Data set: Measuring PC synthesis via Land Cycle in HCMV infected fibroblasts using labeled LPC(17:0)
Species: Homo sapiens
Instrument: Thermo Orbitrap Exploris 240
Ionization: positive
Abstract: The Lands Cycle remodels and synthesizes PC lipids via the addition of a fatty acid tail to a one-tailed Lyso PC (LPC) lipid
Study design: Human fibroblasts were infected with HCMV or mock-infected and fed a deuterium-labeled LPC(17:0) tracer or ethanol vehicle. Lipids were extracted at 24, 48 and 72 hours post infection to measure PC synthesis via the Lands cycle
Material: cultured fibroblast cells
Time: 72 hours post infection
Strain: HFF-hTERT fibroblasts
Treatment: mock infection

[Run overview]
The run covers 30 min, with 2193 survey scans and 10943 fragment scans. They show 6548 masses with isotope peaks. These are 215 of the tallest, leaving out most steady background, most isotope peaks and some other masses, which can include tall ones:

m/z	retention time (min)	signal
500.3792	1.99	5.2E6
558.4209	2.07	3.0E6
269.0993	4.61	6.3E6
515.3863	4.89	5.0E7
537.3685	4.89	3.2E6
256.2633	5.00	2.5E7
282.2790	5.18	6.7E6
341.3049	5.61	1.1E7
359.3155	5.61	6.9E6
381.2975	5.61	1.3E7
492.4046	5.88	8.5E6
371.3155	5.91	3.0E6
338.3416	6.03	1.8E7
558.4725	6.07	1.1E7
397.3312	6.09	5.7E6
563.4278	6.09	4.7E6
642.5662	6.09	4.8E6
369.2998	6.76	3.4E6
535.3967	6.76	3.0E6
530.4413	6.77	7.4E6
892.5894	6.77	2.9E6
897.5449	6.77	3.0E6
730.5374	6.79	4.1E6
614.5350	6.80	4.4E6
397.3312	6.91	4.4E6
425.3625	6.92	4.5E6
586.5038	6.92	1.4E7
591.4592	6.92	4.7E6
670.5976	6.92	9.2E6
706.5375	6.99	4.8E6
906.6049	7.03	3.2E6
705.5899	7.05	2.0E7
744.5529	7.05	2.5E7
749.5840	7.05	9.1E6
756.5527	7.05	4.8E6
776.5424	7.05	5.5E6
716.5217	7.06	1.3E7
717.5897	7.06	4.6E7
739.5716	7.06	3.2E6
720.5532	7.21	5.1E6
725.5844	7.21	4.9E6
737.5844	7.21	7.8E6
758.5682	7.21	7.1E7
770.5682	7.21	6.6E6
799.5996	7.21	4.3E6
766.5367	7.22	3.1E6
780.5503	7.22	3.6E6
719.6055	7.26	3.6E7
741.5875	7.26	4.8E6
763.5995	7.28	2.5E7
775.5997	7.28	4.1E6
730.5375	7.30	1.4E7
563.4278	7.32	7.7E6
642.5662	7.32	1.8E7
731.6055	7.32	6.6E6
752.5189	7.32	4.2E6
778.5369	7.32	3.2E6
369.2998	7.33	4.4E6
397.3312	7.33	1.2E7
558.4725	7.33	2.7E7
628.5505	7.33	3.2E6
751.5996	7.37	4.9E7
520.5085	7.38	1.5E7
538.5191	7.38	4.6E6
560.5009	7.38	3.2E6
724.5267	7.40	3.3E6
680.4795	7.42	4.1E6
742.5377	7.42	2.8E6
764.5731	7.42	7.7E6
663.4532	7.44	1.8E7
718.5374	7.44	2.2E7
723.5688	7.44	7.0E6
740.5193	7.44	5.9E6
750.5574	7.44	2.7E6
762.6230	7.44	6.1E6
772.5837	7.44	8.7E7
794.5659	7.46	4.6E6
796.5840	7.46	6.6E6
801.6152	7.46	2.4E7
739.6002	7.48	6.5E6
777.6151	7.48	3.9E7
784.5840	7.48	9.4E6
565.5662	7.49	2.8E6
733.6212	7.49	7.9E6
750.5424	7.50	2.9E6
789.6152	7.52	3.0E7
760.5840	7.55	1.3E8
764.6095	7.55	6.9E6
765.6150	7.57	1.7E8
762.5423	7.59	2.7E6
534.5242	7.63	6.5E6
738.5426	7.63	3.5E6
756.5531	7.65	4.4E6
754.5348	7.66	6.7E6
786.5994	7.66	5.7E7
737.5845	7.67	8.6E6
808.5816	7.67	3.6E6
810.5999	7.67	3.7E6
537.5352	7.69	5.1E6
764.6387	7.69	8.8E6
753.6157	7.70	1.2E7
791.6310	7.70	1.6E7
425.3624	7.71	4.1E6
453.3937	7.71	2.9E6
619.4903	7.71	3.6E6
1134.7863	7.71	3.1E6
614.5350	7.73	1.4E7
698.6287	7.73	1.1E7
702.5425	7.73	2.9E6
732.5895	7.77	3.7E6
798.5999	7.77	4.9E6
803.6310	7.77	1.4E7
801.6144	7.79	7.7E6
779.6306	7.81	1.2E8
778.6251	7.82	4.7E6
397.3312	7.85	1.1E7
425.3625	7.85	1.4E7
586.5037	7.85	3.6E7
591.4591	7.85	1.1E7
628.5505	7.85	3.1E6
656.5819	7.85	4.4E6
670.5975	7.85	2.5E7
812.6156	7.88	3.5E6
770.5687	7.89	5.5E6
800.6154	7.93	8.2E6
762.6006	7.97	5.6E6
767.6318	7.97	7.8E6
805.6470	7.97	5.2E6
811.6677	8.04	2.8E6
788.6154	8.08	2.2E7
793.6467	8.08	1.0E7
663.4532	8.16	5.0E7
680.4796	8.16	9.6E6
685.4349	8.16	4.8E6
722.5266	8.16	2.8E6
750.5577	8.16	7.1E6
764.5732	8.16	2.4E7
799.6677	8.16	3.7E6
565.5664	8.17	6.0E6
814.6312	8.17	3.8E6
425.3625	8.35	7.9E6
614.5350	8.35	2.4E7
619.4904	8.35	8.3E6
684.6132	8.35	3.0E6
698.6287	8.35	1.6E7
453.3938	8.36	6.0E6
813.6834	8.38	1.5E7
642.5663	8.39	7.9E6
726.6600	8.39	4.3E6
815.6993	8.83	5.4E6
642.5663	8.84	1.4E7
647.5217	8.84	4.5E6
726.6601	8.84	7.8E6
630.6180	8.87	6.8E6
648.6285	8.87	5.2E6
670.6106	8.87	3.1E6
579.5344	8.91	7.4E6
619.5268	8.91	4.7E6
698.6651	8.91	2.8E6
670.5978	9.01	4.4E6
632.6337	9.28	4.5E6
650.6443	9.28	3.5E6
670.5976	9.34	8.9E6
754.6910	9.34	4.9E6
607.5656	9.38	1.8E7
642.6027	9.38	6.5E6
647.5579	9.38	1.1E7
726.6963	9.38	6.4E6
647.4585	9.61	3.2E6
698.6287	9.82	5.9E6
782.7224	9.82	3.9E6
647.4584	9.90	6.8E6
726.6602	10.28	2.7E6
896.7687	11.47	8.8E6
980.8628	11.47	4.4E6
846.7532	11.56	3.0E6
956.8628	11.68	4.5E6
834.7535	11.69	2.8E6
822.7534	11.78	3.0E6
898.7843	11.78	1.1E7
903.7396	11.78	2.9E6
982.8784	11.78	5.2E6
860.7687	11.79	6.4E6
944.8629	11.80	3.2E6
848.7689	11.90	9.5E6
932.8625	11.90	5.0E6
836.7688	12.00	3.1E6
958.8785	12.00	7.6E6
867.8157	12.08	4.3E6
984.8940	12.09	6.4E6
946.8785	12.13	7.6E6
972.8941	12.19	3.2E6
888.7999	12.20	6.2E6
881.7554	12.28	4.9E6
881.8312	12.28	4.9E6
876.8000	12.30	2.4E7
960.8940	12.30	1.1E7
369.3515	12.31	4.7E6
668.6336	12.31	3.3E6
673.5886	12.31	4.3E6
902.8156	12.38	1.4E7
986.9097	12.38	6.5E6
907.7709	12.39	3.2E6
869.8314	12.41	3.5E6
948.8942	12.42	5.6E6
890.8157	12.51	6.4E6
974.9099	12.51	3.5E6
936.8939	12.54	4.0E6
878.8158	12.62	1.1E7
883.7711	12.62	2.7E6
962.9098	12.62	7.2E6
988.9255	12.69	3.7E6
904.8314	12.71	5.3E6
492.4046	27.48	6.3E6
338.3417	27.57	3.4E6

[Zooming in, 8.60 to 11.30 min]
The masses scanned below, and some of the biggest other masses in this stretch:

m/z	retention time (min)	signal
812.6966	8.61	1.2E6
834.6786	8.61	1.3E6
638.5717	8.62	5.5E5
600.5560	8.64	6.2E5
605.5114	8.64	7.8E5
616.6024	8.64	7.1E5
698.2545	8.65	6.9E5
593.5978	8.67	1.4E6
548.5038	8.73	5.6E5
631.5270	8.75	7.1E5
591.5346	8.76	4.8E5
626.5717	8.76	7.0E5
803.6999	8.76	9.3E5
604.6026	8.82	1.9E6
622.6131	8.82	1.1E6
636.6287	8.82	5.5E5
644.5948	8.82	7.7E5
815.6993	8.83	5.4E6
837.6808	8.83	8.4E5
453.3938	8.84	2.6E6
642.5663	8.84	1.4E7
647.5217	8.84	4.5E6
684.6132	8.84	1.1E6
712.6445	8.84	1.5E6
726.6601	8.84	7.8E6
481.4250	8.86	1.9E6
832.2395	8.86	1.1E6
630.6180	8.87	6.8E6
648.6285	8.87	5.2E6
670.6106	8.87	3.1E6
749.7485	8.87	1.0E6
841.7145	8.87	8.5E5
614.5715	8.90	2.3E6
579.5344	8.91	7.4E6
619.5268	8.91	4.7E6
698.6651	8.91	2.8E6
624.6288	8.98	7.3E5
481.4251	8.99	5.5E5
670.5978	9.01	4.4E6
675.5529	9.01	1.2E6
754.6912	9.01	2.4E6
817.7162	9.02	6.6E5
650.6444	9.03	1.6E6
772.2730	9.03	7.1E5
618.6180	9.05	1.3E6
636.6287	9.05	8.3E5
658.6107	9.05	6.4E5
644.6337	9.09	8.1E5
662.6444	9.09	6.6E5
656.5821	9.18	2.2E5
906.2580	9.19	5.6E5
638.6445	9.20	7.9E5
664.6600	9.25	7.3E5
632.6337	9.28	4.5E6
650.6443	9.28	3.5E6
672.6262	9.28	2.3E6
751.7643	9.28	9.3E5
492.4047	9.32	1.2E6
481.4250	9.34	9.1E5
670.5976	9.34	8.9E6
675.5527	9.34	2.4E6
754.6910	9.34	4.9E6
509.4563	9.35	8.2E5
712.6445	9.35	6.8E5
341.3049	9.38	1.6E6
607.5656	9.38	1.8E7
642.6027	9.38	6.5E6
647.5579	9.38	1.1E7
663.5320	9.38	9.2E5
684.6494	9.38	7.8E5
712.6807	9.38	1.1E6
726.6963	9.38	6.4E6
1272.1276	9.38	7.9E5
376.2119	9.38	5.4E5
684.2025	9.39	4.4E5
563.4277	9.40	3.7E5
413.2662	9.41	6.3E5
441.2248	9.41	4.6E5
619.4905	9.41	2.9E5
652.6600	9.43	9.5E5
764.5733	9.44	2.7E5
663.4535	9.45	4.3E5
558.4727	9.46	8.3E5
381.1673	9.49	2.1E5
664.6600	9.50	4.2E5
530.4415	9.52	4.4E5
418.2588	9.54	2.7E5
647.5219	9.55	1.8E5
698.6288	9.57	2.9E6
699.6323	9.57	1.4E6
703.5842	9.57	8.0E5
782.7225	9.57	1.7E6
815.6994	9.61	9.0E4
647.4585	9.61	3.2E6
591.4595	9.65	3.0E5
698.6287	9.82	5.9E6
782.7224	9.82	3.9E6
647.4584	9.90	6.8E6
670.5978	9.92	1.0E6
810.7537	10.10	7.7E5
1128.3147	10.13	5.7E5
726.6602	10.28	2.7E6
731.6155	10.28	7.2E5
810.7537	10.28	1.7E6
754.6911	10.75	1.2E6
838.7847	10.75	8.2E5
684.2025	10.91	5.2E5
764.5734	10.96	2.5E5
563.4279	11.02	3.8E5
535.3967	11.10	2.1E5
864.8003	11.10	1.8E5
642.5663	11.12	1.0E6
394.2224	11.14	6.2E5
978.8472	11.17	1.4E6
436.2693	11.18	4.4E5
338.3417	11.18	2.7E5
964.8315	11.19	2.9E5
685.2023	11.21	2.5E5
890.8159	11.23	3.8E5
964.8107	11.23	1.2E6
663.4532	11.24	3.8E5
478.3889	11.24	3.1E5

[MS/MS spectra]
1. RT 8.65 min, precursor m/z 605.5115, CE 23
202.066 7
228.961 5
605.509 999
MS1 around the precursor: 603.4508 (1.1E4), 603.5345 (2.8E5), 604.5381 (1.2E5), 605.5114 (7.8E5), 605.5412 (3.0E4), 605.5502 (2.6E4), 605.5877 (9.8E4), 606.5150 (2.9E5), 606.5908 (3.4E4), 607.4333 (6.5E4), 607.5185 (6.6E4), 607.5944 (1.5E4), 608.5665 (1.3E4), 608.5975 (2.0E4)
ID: Tentative composition C36H70NaO5+. Another ion of the same compound would help confirm this.

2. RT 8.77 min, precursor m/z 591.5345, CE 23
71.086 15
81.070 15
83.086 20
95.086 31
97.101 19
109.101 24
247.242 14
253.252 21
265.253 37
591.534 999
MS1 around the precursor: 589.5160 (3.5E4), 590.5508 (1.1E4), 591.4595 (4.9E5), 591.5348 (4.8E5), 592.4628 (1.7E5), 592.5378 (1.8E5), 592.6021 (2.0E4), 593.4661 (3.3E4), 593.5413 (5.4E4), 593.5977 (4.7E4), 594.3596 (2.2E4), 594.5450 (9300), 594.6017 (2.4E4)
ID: Likely formula C38H72O5 ([M+H-H2O]+, ion C38H71O4+). (p = 0.97). Class: Glycerolipids.
Assigned peaks: 71.086 C5H11+; 81.070 C6H9+; 83.086 C6H11+; 95.086 C7H11+; 97.101 C7H13+; 109.101 C8H13+; 247.242 C18H31+; 253.252 C17H33O+; 265.253 C18H33O+; 591.534 C38H71O4+ precursor

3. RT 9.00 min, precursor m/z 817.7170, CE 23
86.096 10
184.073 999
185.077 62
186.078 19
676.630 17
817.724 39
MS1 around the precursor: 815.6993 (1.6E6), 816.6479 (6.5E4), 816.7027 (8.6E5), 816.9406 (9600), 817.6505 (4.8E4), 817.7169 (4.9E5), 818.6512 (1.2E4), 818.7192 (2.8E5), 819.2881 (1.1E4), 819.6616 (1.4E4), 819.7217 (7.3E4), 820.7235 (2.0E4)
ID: sphingomyelin; SM 42:0;O2; C47H97N2O6P; [M+H]+. Sum composition; the individual chains are not resolved.
Assigned peaks: 184.073 C5H15NO4P+; 817.724 C47H98N2O6P+ precursor

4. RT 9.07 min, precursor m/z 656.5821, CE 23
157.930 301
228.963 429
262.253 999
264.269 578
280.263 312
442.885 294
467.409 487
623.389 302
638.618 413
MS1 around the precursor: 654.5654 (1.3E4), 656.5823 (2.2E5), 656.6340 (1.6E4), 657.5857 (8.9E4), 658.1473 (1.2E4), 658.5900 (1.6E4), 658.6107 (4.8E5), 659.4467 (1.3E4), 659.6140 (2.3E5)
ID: The ion is C39H78NO6+. (p = 0.91).
Assigned peaks: 262.253 C18H32N+; 264.269 C18H34N+; 280.263 C18H34NO+; 467.409 C29H55O4+ (loss of C10H23NO2)

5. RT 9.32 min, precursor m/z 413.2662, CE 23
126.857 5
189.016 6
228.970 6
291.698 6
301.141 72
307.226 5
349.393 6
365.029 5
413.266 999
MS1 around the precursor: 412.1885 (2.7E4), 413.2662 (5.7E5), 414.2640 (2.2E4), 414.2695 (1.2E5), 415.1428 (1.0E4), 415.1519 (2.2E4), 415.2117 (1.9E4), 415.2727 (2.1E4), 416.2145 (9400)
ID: [M+Na]+ of C24H38O4; a weak lead is Dioctyl Phthalate, CCCCCCCCOC(=O)c1ccccc1C(=O)OCCCCCCCC or something close to it. (p = 0.53). Class: Benzene and substituted derivatives.
Assigned peaks: 189.016 C8H6NaO4+; 301.141 C16H22NaO4+ (loss of C8H16); 307.226 C19H31O3+ (loss of C5H7NaO); 413.266 C24H38NaO4+ precursor

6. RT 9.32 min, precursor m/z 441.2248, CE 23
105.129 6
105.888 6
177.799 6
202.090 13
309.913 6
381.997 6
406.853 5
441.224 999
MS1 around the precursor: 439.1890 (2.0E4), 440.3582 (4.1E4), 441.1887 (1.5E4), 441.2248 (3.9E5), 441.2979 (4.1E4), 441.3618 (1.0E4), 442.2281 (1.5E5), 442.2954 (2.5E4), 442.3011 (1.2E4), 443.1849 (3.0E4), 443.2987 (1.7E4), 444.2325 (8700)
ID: Tentative composition C24H34NaO6+. Another ion of the same compound would help confirm this.

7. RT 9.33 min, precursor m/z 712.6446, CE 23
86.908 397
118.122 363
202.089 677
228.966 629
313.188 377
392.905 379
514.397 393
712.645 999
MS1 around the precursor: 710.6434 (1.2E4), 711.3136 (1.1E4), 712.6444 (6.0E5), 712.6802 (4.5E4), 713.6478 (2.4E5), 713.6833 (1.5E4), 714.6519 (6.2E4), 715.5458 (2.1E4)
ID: Tentative composition C43H86NO6+. Much of the strong signal is not assigned to this ion.

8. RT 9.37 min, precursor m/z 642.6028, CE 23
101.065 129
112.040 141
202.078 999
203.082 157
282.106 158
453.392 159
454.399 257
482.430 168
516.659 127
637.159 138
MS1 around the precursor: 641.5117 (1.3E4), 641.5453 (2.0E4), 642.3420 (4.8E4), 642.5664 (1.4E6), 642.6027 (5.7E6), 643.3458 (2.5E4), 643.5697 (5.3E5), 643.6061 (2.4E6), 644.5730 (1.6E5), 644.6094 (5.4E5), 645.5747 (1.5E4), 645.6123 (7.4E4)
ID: Tentative composition C39H80NO5+.

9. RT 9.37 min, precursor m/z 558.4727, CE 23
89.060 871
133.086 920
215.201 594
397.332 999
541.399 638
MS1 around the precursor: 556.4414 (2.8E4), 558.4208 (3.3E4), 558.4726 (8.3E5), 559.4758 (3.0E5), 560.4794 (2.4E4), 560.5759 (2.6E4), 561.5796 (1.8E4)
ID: Tentative composition C32H64NO6+.
Assigned peaks: 215.201 C13H27O2+; 397.332 C24H45O4+ (loss of C8H19NO2)

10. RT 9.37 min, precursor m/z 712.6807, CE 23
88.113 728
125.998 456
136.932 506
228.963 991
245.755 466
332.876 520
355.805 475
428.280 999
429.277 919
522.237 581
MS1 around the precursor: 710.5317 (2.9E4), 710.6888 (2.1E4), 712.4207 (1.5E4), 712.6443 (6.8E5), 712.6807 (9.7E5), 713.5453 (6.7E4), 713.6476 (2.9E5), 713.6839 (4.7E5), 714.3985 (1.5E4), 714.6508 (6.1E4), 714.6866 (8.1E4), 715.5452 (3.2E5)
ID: Tentative composition C44H90NO5+.

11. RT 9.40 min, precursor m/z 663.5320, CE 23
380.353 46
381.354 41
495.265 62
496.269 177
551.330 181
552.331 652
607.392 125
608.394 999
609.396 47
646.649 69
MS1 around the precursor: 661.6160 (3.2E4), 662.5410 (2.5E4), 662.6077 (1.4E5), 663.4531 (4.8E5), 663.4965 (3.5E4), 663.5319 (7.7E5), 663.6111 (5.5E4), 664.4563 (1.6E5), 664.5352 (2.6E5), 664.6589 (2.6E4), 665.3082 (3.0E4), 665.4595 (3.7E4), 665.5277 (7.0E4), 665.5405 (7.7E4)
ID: Comes out with scan 8, and together they fit one molecule, C39H76O5, as [M+NH4]+ there and [M+K]+ here. The ion is then C39H76KO5+.

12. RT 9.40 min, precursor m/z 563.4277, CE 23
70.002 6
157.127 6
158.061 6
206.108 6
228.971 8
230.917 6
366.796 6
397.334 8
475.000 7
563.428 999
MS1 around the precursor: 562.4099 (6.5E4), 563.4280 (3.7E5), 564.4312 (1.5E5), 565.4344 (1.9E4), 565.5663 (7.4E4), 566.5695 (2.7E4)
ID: Tentative composition C32H60NaO6+. A better scan would help confirm this.

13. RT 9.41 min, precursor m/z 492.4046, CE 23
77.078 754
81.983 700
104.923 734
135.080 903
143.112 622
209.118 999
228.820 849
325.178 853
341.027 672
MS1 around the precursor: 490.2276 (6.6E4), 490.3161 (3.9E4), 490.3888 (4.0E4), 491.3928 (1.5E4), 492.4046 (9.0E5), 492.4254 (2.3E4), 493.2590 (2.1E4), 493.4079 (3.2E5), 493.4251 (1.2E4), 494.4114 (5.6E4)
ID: Tentative composition C30H54NO4+. Much of the strong signal is not assigned to this ion.

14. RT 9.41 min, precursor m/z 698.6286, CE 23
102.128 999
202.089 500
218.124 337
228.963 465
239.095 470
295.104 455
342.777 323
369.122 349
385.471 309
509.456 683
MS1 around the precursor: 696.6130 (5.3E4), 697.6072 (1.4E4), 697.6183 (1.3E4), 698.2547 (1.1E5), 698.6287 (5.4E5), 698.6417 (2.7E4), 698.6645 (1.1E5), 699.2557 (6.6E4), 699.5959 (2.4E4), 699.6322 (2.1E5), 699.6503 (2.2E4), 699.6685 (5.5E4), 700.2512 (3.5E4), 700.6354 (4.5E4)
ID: Tentative composition C42H84NO6+.

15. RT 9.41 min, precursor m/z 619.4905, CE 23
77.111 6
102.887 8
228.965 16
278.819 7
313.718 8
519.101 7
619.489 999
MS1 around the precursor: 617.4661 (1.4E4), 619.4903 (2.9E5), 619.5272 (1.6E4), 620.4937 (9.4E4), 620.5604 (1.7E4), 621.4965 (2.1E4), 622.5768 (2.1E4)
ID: Tentative composition C36H68NaO6+. Another ion of the same compound would help confirm this.

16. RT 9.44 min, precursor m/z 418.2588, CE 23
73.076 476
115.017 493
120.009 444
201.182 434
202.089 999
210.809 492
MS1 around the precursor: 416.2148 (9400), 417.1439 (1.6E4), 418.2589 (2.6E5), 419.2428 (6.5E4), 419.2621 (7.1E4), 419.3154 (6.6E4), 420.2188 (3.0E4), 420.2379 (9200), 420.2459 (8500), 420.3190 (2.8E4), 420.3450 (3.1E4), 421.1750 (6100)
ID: Tentative composition C24H36NO5+. Much of the strong signal is not assigned to this ion.

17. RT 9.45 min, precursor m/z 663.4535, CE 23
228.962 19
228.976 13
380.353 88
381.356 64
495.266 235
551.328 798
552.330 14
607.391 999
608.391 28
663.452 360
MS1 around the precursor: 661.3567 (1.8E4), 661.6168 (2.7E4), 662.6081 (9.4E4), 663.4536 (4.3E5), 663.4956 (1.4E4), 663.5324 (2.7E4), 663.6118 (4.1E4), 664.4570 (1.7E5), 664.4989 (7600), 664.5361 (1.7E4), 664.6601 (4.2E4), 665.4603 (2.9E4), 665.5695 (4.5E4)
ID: [M+H]+ of C42H63O4P, probably Tris(2,4-di-tert-butylphenyl)phosphate, CC(C)(C)c1ccc(OP(=O)(Oc2ccc(C(C)(C)C)cc2C(C)(C)C)Oc2ccc(C(C)(C)C)cc2C(C)(C)C)c(C(C)(C)C)c1. (p = 0.78). Class: Organic phosphoric acids and derivatives.
Chance of each structure for C42H63O4P [M+H]+: 78% Tris(2,4-di-tert-butylphenyl)phosphate, CC(C)(C)c1ccc(OP(=O)(Oc2ccc(C(C)(C)C)cc2C(C)(C)C)Oc2ccc(C(C)(C)C)cc2C(C)(C)C)c(C(C)(C)C)c1; 22% not listed
Assigned peaks: 495.266 C30H40O4P+ (loss of C12H24); 551.328 C34H48O4P+ (loss of C8H16); 607.391 C38H56O4P+ (loss of C4H8); 663.452 C42H64O4P+ precursor

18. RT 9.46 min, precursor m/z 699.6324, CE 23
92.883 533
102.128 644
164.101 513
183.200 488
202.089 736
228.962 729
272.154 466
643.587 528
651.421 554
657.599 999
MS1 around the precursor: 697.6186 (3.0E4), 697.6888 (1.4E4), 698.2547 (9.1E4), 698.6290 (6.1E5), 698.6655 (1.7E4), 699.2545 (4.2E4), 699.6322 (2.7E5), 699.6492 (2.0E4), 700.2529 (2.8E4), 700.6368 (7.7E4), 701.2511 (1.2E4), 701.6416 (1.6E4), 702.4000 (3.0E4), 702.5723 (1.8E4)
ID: Tentative composition C42H84NO6+. What was isolated is the M+1 isotope of that ion.

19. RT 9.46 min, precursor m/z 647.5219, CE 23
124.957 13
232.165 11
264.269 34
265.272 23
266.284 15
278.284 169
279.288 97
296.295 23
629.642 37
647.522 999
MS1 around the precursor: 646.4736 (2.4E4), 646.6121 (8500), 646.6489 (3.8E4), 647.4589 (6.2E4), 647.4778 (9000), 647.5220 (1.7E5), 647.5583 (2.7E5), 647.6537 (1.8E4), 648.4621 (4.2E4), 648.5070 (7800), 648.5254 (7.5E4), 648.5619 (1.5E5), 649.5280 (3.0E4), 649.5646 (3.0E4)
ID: The ion is C38H72NaO6+. Another ion of the same compound would help confirm this. The spectrum may be mixed.

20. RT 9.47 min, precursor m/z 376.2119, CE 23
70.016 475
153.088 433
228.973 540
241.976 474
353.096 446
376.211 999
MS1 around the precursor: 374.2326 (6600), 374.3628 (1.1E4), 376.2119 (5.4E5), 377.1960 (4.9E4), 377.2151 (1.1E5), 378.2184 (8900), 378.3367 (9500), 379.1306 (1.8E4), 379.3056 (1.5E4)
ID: Tentative composition C21H30NO5+. A better scan would help confirm this. Much of the strong signal is not assigned to this ion.

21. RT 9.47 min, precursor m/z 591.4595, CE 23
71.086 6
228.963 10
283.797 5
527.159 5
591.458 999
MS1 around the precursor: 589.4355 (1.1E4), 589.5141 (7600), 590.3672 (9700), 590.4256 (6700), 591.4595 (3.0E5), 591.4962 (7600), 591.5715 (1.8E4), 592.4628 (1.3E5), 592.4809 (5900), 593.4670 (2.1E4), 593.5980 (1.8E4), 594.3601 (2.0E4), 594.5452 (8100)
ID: Tentative composition C34H64NaO6+. A better scan would help confirm this.

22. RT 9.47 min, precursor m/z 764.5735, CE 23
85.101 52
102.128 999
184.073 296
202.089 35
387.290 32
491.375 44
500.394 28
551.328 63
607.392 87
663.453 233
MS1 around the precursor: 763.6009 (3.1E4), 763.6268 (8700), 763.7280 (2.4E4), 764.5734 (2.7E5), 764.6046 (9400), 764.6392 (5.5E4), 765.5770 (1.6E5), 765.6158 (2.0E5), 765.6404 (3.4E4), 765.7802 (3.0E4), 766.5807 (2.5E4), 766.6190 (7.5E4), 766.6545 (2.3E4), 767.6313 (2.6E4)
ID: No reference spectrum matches. No confident formula.

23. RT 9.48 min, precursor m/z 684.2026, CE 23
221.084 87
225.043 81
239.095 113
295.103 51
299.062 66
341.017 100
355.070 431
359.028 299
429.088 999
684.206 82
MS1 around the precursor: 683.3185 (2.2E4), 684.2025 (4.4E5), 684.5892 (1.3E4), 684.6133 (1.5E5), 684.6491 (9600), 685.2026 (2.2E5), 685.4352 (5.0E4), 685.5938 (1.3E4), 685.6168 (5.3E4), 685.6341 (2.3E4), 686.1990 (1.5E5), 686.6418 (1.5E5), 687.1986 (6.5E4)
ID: Likely siloxane background ion. (p = 0.95)

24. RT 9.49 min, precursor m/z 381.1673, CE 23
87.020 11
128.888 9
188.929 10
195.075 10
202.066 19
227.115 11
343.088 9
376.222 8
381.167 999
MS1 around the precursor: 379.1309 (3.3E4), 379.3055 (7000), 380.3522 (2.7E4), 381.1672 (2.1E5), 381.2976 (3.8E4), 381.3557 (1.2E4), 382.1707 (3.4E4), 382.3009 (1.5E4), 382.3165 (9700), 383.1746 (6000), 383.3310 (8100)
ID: Tentative composition C21H26NaO5+. Another ion of the same compound would help confirm this.

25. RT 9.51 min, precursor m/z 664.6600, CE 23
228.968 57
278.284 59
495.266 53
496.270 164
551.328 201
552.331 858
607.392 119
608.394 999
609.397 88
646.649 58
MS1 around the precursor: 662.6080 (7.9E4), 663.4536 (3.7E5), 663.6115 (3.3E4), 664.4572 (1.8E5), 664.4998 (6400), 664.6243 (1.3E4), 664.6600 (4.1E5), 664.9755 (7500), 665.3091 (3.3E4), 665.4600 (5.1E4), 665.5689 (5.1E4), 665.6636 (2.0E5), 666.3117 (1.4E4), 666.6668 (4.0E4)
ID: The ion is C43H86NO3+. Much of the strong signal is not assigned to this ion.

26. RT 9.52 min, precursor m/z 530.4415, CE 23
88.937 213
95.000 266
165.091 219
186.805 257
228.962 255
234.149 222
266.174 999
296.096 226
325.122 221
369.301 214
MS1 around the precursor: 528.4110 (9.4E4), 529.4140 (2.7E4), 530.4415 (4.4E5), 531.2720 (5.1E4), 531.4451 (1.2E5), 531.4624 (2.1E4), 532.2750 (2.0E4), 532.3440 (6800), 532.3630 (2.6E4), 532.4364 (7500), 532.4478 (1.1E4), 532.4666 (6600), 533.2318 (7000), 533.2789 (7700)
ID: Tentative composition C30H60NO6+. A better scan would help confirm this. Much of the strong signal is not assigned to this ion.

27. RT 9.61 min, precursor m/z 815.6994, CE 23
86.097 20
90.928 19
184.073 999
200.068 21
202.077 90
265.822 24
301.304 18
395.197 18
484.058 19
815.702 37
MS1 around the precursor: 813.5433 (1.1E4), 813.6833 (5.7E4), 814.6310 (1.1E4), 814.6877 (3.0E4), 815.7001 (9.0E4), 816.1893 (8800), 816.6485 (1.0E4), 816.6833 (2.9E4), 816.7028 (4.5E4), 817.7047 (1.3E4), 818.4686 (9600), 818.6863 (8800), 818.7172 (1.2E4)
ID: Lipid: SM 42:1;O2 (C47H95N2O6P, [M+H]+).
Assigned peaks: 184.073 C5H15NO4P+; 815.702 C47H96N2O6P+ precursor

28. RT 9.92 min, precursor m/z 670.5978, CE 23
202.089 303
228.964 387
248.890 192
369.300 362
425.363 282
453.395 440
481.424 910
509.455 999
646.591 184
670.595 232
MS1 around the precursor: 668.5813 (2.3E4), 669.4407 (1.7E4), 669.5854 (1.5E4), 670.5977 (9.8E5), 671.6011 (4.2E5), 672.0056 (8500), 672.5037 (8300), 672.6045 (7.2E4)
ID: Tentative composition C40H80NO6+.
Assigned peaks: 369.300 C22H41O4+; 425.363 C26H49O4+; 453.395 C28H53O4+; 481.424 C30H57O4+ (loss of C10H23NO2); 509.455 C32H61O4+ (loss of C8H19NO2); 670.595 C40H80NO6+ precursor

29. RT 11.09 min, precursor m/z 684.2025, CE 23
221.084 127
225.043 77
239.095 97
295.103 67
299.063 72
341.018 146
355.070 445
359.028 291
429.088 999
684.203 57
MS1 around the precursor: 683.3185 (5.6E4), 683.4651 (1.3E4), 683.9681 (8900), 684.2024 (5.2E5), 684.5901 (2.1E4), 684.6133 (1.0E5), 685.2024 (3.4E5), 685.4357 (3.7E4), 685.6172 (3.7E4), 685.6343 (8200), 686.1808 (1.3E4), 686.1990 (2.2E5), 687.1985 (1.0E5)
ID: Likely siloxane background ion. (p = 0.95)

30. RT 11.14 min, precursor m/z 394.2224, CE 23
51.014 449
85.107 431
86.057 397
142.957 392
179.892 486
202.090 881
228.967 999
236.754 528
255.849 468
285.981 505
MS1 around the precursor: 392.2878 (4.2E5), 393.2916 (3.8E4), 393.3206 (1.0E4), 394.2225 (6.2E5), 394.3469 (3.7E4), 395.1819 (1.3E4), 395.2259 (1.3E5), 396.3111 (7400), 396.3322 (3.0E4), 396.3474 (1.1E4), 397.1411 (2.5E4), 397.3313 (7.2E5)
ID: Tentative composition C21H32NO6+. A better scan would help confirm this. Much of the strong signal is not assigned to this ion.

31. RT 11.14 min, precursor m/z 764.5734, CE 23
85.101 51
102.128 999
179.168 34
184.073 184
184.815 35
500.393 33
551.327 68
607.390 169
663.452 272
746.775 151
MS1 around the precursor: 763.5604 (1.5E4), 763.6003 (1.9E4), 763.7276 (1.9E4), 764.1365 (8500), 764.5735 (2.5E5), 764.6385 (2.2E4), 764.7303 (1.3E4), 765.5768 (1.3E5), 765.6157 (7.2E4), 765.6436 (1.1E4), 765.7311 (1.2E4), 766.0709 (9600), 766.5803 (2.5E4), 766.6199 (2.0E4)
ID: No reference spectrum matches. No confident formula.

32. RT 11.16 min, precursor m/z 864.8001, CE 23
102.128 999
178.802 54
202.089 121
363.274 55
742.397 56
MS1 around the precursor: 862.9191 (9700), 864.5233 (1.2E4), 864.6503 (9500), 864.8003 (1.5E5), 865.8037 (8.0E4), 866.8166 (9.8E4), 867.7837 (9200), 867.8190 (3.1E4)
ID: The ion is C54H106NO6+. (p = 0.95).
Assigned peaks: 363.274 C19H39O6+

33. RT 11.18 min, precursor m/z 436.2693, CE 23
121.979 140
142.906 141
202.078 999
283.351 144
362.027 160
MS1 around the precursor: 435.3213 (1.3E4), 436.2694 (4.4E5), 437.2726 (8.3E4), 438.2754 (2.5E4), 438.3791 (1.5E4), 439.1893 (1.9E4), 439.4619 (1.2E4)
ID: Tentative composition C24H38NO6+. (p = 0.60).
Assigned peaks: 202.078 C16H10+•

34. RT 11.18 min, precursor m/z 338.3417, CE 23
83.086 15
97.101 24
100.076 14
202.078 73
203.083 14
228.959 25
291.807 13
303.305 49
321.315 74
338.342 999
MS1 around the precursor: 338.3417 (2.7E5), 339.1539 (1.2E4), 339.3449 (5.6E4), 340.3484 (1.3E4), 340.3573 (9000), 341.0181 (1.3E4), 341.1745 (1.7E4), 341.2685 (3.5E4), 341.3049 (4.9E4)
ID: Tentatively the lipid FA 22:1 amide (C22H43NO, [M+H]+). A better scan would help confirm this. (p = 0.61).
Assigned peaks: 83.086 C6H11+; 97.101 C7H13+; 100.076 C5H10NO+; 303.305 C22H39+ (loss of H2O + NH3); 321.315 C22H41O+ (loss of NH3); 338.342 C22H44NO+ precursor

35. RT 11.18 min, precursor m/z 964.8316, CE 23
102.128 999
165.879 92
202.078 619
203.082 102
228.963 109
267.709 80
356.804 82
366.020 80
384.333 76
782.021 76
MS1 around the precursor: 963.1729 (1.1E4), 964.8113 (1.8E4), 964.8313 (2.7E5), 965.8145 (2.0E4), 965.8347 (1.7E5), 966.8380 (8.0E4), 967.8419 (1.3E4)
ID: Tentative composition C62H110NO6+. A better scan would help confirm this. (p = 0.80).
Assigned peaks: 202.078 C16H10+•

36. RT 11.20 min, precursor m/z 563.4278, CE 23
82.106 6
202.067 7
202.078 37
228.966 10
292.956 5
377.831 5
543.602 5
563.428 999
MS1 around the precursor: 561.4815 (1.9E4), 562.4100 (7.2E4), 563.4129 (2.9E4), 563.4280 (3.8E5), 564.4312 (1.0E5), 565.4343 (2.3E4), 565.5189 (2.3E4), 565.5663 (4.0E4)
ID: The ion is C32H60NaO6+. Another ion of the same compound would help confirm this.

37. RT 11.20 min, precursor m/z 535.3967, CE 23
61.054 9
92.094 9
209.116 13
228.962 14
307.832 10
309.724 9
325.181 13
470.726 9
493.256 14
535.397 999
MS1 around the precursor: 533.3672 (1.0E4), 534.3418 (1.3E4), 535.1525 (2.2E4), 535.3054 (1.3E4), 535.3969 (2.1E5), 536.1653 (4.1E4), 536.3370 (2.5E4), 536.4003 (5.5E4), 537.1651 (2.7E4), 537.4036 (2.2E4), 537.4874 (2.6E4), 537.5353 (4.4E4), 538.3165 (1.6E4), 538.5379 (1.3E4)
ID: Tentative composition C30H56NaO6+. Another ion of the same compound would help confirm this.

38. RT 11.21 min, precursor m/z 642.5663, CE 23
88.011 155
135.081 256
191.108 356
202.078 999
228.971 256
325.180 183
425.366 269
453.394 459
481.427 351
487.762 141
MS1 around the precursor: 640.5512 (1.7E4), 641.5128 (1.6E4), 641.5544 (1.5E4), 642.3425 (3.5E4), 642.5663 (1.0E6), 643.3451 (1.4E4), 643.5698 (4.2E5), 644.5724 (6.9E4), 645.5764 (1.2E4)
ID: The ion is C38H76NO6+. A better scan would help confirm this.

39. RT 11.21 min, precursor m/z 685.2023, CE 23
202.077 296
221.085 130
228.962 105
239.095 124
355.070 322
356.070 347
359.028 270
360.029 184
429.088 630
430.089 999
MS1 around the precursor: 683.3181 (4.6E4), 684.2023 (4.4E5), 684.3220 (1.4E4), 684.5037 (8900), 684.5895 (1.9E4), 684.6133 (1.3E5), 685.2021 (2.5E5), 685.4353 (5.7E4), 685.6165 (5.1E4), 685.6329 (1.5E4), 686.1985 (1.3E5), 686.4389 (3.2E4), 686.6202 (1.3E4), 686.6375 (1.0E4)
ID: Likely siloxane background ion. (p = 0.95) The spectrum may be mixed.

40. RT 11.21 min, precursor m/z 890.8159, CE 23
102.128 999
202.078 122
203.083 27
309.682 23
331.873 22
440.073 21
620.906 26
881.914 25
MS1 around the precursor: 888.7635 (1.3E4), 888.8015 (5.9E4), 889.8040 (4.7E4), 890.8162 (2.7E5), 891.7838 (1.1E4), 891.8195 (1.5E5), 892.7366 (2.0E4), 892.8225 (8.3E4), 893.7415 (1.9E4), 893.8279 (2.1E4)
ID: Tentative composition C56H108NO6+. (p = 0.74)

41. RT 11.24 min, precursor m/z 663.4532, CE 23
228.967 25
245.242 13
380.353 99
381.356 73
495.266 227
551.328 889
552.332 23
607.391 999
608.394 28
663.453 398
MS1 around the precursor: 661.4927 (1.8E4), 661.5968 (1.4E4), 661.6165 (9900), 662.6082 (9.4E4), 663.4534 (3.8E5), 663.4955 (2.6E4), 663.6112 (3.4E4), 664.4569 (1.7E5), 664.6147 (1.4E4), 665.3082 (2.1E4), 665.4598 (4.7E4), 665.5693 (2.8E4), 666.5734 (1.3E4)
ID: [M+H]+ of C42H63O4P, probably Tris(2,4-di-tert-butylphenyl)phosphate, CC(C)(C)c1ccc(OP(=O)(Oc2ccc(C(C)(C)C)cc2C(C)(C)C)Oc2ccc(C(C)(C)C)cc2C(C)(C)C)c(C(C)(C)C)c1. (p = 0.78). Class: Organic phosphoric acids and derivatives.
Chance of each structure for C42H63O4P [M+H]+: 78% Tris(2,4-di-tert-butylphenyl)phosphate, CC(C)(C)c1ccc(OP(=O)(Oc2ccc(C(C)(C)C)cc2C(C)(C)C)Oc2ccc(C(C)(C)C)cc2C(C)(C)C)c(C(C)(C)C)c1; 22% not listed
Assigned peaks: 495.266 C30H40O4P+ (loss of C12H24); 551.328 C34H48O4P+ (loss of C8H16); 607.391 C38H56O4P+ (loss of C4H8); 663.453 C42H64O4P+ precursor

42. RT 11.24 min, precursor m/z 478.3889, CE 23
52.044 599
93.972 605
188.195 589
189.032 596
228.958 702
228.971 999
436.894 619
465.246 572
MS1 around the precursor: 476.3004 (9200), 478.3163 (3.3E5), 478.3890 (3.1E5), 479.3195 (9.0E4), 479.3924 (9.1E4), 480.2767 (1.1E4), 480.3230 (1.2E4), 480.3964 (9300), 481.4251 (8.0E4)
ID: Tentative composition C29H52NO4+. Much of the strong signal is not assigned to this ion. The spectrum may be mixed.

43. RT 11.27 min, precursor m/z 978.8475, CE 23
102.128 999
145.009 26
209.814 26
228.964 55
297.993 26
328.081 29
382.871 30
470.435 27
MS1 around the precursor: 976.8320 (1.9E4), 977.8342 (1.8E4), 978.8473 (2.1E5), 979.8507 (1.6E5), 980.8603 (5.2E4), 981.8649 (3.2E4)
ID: Tentative composition C63H112NO6+. (p = 0.85).
Assigned peaks: 102.128 C6H16N+

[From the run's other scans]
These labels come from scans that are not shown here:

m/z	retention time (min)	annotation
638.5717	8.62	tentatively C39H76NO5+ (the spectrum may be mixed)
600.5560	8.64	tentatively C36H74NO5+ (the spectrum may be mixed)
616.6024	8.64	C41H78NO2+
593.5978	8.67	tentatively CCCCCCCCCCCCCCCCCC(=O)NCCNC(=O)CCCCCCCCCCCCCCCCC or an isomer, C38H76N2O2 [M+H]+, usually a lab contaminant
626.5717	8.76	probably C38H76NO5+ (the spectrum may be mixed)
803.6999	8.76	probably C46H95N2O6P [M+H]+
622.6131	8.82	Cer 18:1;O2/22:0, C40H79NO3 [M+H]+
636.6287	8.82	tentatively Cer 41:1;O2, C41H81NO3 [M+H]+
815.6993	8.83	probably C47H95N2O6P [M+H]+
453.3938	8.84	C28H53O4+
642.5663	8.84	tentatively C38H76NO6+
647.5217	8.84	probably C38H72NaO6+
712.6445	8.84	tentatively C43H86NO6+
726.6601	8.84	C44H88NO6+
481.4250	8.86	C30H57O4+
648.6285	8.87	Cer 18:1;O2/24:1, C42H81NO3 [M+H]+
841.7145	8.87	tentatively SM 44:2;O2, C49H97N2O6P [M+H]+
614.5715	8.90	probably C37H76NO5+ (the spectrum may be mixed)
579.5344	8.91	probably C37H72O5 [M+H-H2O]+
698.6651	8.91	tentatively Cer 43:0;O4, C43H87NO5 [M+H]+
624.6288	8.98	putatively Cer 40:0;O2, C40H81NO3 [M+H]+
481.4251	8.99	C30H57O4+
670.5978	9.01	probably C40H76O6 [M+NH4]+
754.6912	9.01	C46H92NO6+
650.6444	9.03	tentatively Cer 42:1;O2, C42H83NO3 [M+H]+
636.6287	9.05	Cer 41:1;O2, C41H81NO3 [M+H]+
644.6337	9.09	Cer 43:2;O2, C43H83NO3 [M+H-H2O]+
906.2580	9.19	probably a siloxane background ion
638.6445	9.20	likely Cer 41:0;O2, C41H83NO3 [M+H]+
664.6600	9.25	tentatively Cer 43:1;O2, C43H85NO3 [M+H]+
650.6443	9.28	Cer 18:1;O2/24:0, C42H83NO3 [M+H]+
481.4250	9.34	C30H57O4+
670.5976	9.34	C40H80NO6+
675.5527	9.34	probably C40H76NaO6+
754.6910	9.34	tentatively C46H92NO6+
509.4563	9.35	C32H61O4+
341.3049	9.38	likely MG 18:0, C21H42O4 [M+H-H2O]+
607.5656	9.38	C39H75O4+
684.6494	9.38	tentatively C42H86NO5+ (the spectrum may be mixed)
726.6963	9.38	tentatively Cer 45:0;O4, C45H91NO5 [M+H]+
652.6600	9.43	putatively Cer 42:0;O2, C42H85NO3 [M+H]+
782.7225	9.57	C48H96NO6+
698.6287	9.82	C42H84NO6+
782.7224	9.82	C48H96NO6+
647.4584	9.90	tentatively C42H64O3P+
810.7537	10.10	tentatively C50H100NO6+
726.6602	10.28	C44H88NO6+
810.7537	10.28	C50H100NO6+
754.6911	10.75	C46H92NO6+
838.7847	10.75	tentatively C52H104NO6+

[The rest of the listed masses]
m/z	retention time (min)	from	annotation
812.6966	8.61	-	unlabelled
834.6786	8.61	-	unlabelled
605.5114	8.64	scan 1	tentatively C36H70NaO5+
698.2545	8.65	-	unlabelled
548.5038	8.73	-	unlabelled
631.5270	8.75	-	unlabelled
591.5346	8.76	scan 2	probably C38H72O5 [M+H-H2O]+
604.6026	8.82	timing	probably [M+H-H2O]+ of the molecule that gives 622.6131 (Cer 18:1;O2/22:0)
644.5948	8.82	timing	probably [M+Na]+ of the molecule that gives 622.6131 (Cer 18:1;O2/22:0)
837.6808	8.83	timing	probably [M+Na]+ of the molecule that gives 815.6993 (C47H95N2O6P)
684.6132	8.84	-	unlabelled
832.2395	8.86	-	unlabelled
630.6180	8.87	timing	probably [M+H-H2O]+ of the molecule that gives 648.6285 (Cer 18:1;O2/24:1)
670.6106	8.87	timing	probably [M+Na]+ of the molecule that gives 648.6285 (Cer 18:1;O2/24:1)
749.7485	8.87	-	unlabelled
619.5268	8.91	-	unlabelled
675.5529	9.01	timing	probably [M+Na]+ of the molecule that gives 670.5978 (C40H76O6)
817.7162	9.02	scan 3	SM 42:0;O2, C47H97N2O6P [M+H]+
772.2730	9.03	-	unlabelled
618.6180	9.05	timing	probably [M+H-H2O]+ of the molecule that gives 636.6287 (Cer 41:1;O2)
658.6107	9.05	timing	probably [M+Na]+ of the molecule that gives 636.6287 (Cer 41:1;O2)
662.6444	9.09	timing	probably [M+H]+ of the molecule that gives 644.6337 (Cer 43:2;O2)
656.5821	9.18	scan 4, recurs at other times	C39H78NO6+ (perhaps background, or a peak's tail)
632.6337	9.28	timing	probably [M+H-H2O]+ of the molecule that gives 650.6443 (Cer 18:1;O2/24:0)
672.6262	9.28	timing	probably [M+Na]+ of the molecule that gives 650.6443 (Cer 18:1;O2/24:0)
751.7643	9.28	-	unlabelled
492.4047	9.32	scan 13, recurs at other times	tentatively C30H54NO4+ (the spectrum may be mixed) (perhaps background, or a peak's tail)
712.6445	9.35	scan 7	tentatively C43H86NO6+ (the spectrum may be mixed)
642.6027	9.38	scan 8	tentatively C39H80NO5+, which with 647.5579, 663.5320 and 1272.1276 fits [M+NH4]+ of C39H76O5
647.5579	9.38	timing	probably [M+Na]+ of the molecule that gives 642.6027 (tentatively C39H76O5)
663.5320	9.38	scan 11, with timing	probably [M+K]+ of the molecule that gives 642.6027 (tentatively C39H76O5)
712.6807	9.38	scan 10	tentatively C44H90NO5+
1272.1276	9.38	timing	probably [2M+Na]+ of the molecule that gives 642.6027 (tentatively C39H76O5)
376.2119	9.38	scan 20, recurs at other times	tentatively C21H30NO5+ (the spectrum may be mixed) (perhaps background, or a peak's tail)
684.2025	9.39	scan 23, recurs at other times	probably a siloxane background ion (perhaps background, or a peak's tail)
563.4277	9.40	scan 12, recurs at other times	tentatively C32H60NaO6+ (perhaps background, or a peak's tail)
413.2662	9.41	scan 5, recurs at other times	tentatively Dioctyl Phthalate or an isomer, C24H38O4 [M+Na]+, usually a lab contaminant (perhaps background, or a peak's tail)
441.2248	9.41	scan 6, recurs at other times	tentatively C24H34NaO6+ (perhaps background, or a peak's tail)
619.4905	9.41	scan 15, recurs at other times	tentatively C36H68NaO6+ (perhaps background, or a peak's tail)
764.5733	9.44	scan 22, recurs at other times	unlabelled (perhaps background, or a peak's tail)
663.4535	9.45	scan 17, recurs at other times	likely Tris(2,4-di-tert-butylphenyl)phosphate, C42H63O4P [M+H]+, usually a lab contaminant (perhaps background, or a peak's tail)
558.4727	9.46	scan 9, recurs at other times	tentatively C32H64NO6+ (perhaps background, or a peak's tail)
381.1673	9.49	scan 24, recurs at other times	tentatively C21H26NaO5+ (perhaps background, or a peak's tail)
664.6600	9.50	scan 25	probably C43H86NO3+ (the spectrum may be mixed)
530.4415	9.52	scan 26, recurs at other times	tentatively C30H60NO6+ (the spectrum may be mixed) (perhaps background, or a peak's tail)
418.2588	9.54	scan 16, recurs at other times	tentatively C24H36NO5+ (the spectrum may be mixed) (perhaps background, or a peak's tail)
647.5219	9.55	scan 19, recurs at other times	probably C38H72NaO6+ (the spectrum may be mixed) (perhaps background, or a peak's tail)
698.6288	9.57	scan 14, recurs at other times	tentatively C42H84NO6+ (perhaps background, or a peak's tail)
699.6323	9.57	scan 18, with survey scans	probably an isotope peak of 698.6288
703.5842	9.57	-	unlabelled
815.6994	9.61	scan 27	SM 42:1;O2, C47H95N2O6P [M+H]+
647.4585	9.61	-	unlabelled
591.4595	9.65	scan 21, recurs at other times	tentatively C34H64NaO6+ (perhaps background, or a peak's tail)
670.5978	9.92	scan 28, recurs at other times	tentatively C40H80NO6+ (perhaps background, or a peak's tail)
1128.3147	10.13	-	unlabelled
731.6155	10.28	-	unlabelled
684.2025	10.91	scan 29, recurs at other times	probably a siloxane background ion (perhaps background, or a peak's tail)
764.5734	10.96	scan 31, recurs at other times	unlabelled (perhaps background, or a peak's tail)
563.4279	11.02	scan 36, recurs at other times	probably C32H60NaO6+ (perhaps background, or a peak's tail)
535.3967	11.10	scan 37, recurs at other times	tentatively C30H56NaO6+ (perhaps background, or a peak's tail)
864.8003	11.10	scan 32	C54H106NO6+
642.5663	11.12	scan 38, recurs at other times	probably C38H76NO6+ (perhaps background, or a peak's tail)
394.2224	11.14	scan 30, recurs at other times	tentatively C21H32NO6+ (the spectrum may be mixed) (perhaps background, or a peak's tail)
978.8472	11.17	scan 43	tentatively C63H112NO6+
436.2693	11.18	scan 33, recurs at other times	tentatively C24H38NO6+ (perhaps background, or a peak's tail)
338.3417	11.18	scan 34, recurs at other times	tentatively FA 22:1 amide, C22H43NO [M+H]+, usually a lab contaminant (perhaps background, or a peak's tail)
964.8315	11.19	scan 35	tentatively C62H110NO6+
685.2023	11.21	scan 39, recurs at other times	probably a siloxane background ion (perhaps background, or a peak's tail)
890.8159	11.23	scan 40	tentatively C56H108NO6+
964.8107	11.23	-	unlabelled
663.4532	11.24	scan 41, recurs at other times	likely Tris(2,4-di-tert-butylphenyl)phosphate, C42H63O4P [M+H]+, usually a lab contaminant (perhaps background, or a peak's tail)
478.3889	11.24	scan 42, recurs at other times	tentatively C29H52NO4+ (the spectrum may be mixed) (perhaps background, or a peak's tail)

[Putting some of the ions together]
- At 8.82 min, 3 masses probably come from one molecule, Cer 18:1;O2/22:0 (C40H79NO3): 622.6131 [M+H]+, 644.5948 [M+Na]+ and 604.6026 [M+H-H2O]+.
- At 8.83 min, 2 masses probably come from one molecule, C47H95N2O6P: 815.6993 [M+H]+ and 837.6808 [M+Na]+.
- At 8.87 min, 3 masses probably come from one molecule, Cer 18:1;O2/24:1 (C42H81NO3): 648.6285 [M+H]+, 670.6106 [M+Na]+ and 630.6180 [M+H-H2O]+.
- At 9.01 min, 2 masses probably come from one molecule, C40H76O6: 670.5978 [M+NH4]+ and 675.5529 [M+Na]+.
- At 9.05 min, 3 masses probably come from one molecule, Cer 41:1;O2 (C41H81NO3): 636.6287 [M+H]+, 658.6107 [M+Na]+ and 618.6180 [M+H-H2O]+.
- At 9.09 min, 2 masses probably come from one molecule, Cer 43:2;O2 (C43H83NO3): 644.6337 [M+H-H2O]+ and 662.6444 [M+H]+.
- At 9.28 min, 3 masses probably come from one molecule, Cer 18:1;O2/24:0 (C42H83NO3): 650.6443 [M+H]+, 672.6262 [M+Na]+ and 632.6337 [M+H-H2O]+.
- At 9.38 min, 4 masses probably come from one molecule, C39H76O5: 642.6027 [M+NH4]+, 647.5579 [M+Na]+, 663.5320 [M+K]+ and 1272.1276 [2M+Na]+.